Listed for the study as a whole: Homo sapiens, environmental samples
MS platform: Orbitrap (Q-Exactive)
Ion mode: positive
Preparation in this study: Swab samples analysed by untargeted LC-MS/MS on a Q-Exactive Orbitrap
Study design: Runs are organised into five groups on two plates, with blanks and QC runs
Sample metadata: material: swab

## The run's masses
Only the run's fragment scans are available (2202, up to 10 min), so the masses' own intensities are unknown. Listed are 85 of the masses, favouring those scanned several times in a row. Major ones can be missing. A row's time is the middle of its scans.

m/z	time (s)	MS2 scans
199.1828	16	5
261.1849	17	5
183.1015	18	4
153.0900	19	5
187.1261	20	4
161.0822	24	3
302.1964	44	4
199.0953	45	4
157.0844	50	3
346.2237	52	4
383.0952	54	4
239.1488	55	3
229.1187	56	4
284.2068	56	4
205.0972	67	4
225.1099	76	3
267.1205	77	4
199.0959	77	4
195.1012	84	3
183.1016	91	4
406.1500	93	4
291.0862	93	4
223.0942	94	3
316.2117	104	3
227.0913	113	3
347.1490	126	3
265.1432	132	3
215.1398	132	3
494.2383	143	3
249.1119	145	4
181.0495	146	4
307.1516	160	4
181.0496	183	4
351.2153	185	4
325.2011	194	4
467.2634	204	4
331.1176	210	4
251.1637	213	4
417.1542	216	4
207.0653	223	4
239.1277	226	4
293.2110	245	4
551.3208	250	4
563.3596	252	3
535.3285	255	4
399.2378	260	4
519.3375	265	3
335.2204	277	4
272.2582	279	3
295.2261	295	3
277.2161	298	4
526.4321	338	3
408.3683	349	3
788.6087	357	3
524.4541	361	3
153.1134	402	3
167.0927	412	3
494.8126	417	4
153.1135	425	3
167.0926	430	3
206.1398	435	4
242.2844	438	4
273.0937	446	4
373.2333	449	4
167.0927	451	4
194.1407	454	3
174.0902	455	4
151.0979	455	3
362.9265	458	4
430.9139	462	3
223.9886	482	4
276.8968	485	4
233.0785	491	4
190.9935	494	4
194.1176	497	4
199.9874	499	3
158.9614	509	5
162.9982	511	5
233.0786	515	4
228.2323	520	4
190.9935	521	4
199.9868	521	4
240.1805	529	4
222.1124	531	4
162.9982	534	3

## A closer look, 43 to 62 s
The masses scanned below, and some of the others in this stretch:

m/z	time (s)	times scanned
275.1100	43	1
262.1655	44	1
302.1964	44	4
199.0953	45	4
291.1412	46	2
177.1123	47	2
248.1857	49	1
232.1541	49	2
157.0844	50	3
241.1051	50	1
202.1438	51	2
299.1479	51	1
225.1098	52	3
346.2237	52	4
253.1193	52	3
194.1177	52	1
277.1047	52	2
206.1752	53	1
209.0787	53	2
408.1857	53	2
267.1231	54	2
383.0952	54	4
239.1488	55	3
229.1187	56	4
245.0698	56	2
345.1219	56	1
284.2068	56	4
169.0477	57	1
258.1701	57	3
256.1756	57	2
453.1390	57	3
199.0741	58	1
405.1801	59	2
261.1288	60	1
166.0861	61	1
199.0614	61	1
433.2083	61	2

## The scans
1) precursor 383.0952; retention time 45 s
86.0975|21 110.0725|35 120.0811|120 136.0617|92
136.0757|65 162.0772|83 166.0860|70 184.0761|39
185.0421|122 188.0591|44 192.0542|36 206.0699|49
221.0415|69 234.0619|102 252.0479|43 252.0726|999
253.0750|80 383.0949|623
By mass alone: 162.0772 C7H8N5+, 136.0757 C8H10NO+, 136.0617 C5H6N5+, 120.0811 C8H10N+. Candidate ion formulas, none certain: C14H19N6O3S2+ 0.19.

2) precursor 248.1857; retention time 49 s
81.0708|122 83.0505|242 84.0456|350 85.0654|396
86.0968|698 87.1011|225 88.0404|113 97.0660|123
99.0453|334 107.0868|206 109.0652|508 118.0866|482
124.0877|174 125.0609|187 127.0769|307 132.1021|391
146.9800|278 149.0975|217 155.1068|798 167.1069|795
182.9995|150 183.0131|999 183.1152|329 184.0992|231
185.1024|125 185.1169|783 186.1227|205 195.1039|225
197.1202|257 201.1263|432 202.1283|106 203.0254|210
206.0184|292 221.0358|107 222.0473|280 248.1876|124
Best ion formula, uncertain: C12H26NO4+. A better scan would help confirm this.

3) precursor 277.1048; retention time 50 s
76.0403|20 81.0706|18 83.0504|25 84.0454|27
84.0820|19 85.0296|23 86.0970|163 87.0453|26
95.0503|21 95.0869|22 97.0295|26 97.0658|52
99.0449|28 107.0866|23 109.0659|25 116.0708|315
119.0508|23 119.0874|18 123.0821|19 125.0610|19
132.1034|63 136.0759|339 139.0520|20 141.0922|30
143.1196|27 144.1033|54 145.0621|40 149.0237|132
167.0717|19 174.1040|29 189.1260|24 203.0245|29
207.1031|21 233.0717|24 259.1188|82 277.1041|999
Precursor loses C5H8O4 to 145.0621. By mass alone: 136.0759 C8H10NO+, 116.0708 C5H10NO2+, 86.0970 C5H12N+. Commonly read as 136.0759 (tyrosine immonium), 86.0970 (leucine or isoleucine immonium), though other structures fit.

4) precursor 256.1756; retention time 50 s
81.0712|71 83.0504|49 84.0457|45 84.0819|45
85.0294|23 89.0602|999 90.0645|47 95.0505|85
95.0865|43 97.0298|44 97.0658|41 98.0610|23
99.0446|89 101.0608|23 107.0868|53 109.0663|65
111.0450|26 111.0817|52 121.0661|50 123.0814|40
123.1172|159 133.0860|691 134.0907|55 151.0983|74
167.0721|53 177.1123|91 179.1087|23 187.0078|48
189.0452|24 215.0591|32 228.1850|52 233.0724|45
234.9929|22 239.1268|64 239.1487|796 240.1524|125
[M+NH4]+ of C10H22O6, probably pentaethylene glycol, OCCOCCOCCOCCOCCO. Class: Organooxygen compounds.
Possible structures for C10H22O6 [M+NH4]+ (probability): pentaethylene glycol, OCCOCCOCCOCCOCCO 0.78 | other 0.22
Peak assignments: 89.0602 C4H9O2+ | 95.0865 C7H11+ | 97.0658 C6H9O+ | 99.0446 C5H7O2+ | 123.1172 C9H15+ | 133.0860 C6H13O3+ | 177.1123 C8H17O4+ | 239.1487 C10H23O6+ (NH3 lost)

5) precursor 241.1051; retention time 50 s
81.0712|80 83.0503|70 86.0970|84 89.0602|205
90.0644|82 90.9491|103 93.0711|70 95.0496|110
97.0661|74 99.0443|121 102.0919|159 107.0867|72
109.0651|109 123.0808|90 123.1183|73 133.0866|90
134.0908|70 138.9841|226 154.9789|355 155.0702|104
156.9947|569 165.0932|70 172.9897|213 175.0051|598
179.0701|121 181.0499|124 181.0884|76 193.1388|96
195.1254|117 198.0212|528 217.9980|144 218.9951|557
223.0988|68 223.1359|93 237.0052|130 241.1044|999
By mass alone: 155.0702 C8H11O3+, 133.0866 C6H13O3+, 102.0919 C5H12NO+, 99.0443 C5H7O2+, 89.0602 C4H9O2+, 86.0970 C5H12N+. Commonly read as 133.0866 (polyethylene glycol unit), 89.0602 (polyethylene glycol unit), though other structures fit.

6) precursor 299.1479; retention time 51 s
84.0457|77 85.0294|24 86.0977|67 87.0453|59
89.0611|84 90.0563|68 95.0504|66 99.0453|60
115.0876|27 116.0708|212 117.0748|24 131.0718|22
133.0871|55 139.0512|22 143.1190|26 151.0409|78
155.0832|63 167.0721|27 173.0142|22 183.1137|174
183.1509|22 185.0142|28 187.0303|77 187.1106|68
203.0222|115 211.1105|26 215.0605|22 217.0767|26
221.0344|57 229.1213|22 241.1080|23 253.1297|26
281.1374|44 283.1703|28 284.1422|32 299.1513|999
Precursor loses H2O to 281.1374. By mass alone: 116.0708 C5H10NO2+.

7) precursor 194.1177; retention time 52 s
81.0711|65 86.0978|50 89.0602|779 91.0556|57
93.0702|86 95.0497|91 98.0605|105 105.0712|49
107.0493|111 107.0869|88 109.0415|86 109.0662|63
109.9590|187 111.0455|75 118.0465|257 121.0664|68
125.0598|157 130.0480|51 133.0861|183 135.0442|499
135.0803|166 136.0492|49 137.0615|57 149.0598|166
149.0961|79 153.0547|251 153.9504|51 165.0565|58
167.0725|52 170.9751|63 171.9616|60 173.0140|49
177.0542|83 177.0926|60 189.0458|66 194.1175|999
Likely formula C11H15NO2 ([M+H]+, ion C11H16NO2+).
Peak assignments: 93.0702 C7H9+ | 95.0497 C6H7O+ (C5H9NO lost) | 98.0605 C5H8NO+ (C6H8O lost) | 107.0493 C7H7O+ (C4H9NO lost) | 125.0598 C7H9O2+ (C4H7N lost) | 135.0442 C8H7O2+ (C3H9N lost) | 149.0598 C9H9O2+ (C2H7N lost) | 149.0961 C10H13O+ (CH3NO lost) | 194.1175 C11H16NO2+ (precursor)

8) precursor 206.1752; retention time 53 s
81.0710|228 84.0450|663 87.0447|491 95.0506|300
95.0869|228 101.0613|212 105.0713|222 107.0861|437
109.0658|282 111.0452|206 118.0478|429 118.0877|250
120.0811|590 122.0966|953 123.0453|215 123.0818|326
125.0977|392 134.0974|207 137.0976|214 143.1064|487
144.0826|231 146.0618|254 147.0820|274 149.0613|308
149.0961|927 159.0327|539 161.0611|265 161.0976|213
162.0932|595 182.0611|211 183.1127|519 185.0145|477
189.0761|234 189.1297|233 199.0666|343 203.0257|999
Best ion formula, uncertain: C10H24NO3+. Much of the strong signal is not assigned to this ion.

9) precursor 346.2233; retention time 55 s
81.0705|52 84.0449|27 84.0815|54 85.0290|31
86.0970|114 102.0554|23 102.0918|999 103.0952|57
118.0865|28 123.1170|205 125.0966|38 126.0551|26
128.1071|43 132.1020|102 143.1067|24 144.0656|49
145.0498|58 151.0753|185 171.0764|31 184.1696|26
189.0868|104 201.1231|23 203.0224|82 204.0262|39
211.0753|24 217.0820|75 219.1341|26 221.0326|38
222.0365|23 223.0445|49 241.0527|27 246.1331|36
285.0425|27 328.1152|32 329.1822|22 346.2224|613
Likely formula C17H31NO6 ([M+H]+, ion C17H32NO6+). A better scan would help confirm this.
Possible structures for C17H31NO6 [M+H]+ (probability): CC1(C)CC(O)CC(C)(C)N1CCOC(=O)CCC(=O)OCCO (in silico) 0.13 | COC(=O)CC(OCCN1C(C)(C)CC(O)CC1(C)C)C(=O)OC 0.04 | other 0.83
Peak assignments: 81.0705 C6H9+ | 84.0815 C5H10N+ | 86.0970 C5H12N+ | 102.0918 C5H12NO+ | 123.1170 C9H15+ | 128.1071 C7H14NO+ | 132.1020 C6H14NO2+ | 144.0656 C6H10NO3+ | 145.0498 C6H9O4+ | 151.0753 C9H11O2+ | 346.2224 C17H32NO6+ (precursor)

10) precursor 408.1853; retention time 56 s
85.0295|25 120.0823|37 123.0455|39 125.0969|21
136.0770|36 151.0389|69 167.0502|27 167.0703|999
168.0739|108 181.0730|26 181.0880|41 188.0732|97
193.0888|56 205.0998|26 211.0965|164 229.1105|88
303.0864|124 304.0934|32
[M+NH4]+ of C17H26O10; a weak lead is COc1cc(CC(O)CO)cc(OC)c1OC1OC(CO)C(O)C(O)C1O or something close to it.
Peak assignments: 151.0389 C8H7O3+ | 167.0703 C9H11O3+ | 211.0965 C11H15O4+

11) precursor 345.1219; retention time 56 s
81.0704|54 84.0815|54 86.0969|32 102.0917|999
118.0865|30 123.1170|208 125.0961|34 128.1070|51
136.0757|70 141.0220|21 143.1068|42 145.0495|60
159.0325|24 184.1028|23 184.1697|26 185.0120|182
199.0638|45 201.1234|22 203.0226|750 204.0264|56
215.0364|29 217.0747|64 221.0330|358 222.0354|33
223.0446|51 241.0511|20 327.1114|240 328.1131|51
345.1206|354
Precursor loses H2O to 327.1114. By mass alone: 136.0757 C8H10NO+, 128.1070 C7H14NO+, 123.1170 C9H15+, 102.0917 C5H12NO+, 81.0704 C6H9+. Candidate ion formulas, none certain: C14H22N2O6P+ 0.09.

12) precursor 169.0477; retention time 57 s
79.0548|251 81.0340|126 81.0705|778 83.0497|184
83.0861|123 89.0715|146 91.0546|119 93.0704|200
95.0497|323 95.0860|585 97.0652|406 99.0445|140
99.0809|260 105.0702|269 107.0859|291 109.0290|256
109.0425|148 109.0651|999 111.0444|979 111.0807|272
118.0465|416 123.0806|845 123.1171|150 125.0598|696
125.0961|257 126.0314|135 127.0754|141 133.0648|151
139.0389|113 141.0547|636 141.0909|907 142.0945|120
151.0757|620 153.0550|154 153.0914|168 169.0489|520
By mass alone: 141.0547 C7H9O3+, 139.0389 C7H7O3+, 125.0598 C7H9O2+, 99.0445 C5H7O2+, 97.0652 C6H9O+, 89.0715 C3H9N2O+, 83.0497 C5H7O+.

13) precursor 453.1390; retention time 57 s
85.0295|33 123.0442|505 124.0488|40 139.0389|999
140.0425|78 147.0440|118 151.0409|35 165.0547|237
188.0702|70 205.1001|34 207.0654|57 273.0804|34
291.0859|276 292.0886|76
[M+H]+ of C21H24O11; a weak lead is Catechin 7-O-glucopyranoside, OCC1OC(Oc2cc(O)c3c(c2)OC(c2ccc(O)c(O)c2)C(O)C3)C(O)C(O)C1O or something close to it.
Peak assignments: 123.0442 C7H7O2+ | 139.0389 C7H7O3+ | 147.0440 C9H7O2+ | 165.0547 C9H9O3+ | 207.0654 C11H11O4+ | 291.0859 C15H15O6+

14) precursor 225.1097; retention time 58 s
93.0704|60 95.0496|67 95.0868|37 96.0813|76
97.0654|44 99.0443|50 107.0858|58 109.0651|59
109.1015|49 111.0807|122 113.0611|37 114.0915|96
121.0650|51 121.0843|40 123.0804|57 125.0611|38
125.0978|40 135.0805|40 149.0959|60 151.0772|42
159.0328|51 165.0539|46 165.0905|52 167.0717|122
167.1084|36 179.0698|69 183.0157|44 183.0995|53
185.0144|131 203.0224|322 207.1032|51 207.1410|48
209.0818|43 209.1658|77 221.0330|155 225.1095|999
Precursor loses C2H2O to 183.0995. By mass alone: 114.0915 C6H12NO+, 111.0807 C7H11O+, 109.1015 C8H13+, 99.0443 C5H7O2+, 97.0654 C6H9O+, 96.0813 C6H10N+.

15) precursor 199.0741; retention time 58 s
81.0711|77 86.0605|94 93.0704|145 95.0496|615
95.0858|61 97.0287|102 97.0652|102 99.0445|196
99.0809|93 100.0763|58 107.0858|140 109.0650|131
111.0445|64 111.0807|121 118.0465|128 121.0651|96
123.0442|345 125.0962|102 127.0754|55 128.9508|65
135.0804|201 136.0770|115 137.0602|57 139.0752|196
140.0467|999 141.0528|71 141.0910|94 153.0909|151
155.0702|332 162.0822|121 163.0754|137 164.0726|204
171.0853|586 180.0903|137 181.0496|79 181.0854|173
By mass alone: 137.0602 C8H9O2+, 123.0442 C7H7O2+, 121.0651 C8H9O+, 111.0807 C7H11O+, 111.0445 C6H7O2+, 109.0650 C7H9O+, 107.0858 C8H11+, 99.0445 C5H7O2+, 97.0652 C6H9O+, 97.0287 C5H5O2+, 95.0858 C7H11+, 95.0496 C6H7O+, 93.0704 C7H9+.

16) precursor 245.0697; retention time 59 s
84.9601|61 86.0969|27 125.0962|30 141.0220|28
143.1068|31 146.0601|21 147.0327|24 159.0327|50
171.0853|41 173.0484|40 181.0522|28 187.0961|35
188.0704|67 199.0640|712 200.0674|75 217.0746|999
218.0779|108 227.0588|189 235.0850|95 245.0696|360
Likely metal adduct ion.

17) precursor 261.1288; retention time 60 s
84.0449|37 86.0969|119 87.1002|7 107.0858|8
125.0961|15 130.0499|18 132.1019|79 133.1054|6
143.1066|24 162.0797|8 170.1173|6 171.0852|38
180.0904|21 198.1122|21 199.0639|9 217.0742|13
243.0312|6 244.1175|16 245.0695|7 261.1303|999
By mass alone: 107.0858 C8H11+, 86.0969 C5H12N+, 84.0449 C4H6NO+. Commonly read as 86.0969 (leucine or isoleucine immonium), 84.0449 (glutamate or glutamine fragment), though other structures fit.

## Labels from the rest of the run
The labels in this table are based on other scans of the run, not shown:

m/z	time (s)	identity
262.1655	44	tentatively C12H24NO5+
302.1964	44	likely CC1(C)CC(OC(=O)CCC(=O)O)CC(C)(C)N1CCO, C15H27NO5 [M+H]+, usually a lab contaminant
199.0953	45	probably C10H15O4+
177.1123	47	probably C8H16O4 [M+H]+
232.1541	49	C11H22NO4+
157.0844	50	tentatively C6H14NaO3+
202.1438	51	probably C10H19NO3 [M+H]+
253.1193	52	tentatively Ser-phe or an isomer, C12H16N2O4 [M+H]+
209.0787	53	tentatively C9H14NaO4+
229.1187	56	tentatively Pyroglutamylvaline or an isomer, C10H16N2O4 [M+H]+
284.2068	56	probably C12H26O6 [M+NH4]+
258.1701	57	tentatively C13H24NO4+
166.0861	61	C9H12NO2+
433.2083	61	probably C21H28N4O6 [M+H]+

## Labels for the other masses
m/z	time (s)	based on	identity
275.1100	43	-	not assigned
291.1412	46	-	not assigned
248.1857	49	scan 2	tentatively C12H26NO4+
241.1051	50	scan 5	not assigned
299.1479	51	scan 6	not assigned
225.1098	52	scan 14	not assigned
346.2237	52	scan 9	probably C17H31NO6 [M+H]+
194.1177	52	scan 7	probably C11H15NO2 [M+H]+
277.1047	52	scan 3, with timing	probably [M+K]+ of the molecule that gives 256.1756 (likely pentaethylene glycol), usually a lab contaminant
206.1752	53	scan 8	tentatively C10H24NO3+ (the spectrum may be mixed)
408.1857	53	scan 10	tentatively COc1cc(CC(O)CO)cc(OC)c1OC1OC(CO)C(O)C(O)C1O or an isomer, C17H26O10 [M+NH4]+
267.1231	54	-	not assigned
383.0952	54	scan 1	not assigned
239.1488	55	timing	probably [M+H]+ of the molecule that gives 256.1756 (likely pentaethylene glycol), usually a lab contaminant
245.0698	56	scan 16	probably a metal adduct ion
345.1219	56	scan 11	not assigned
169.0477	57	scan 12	not assigned
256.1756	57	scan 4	likely pentaethylene glycol, C10H22O6 [M+NH4]+, usually a lab contaminant
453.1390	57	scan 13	tentatively Catechin 7-O-glucopyranoside or an isomer, C21H24O11 [M+H]+
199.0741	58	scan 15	not assigned
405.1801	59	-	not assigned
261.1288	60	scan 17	not assigned
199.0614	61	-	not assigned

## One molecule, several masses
- At 57 s, 3 masses probably come from one molecule, likely pentaethylene glycol (C10H22O6), usually a lab contaminant: 256.1756 [M+NH4]+, 239.1488 [M+H]+ and 277.1047 [M+K]+.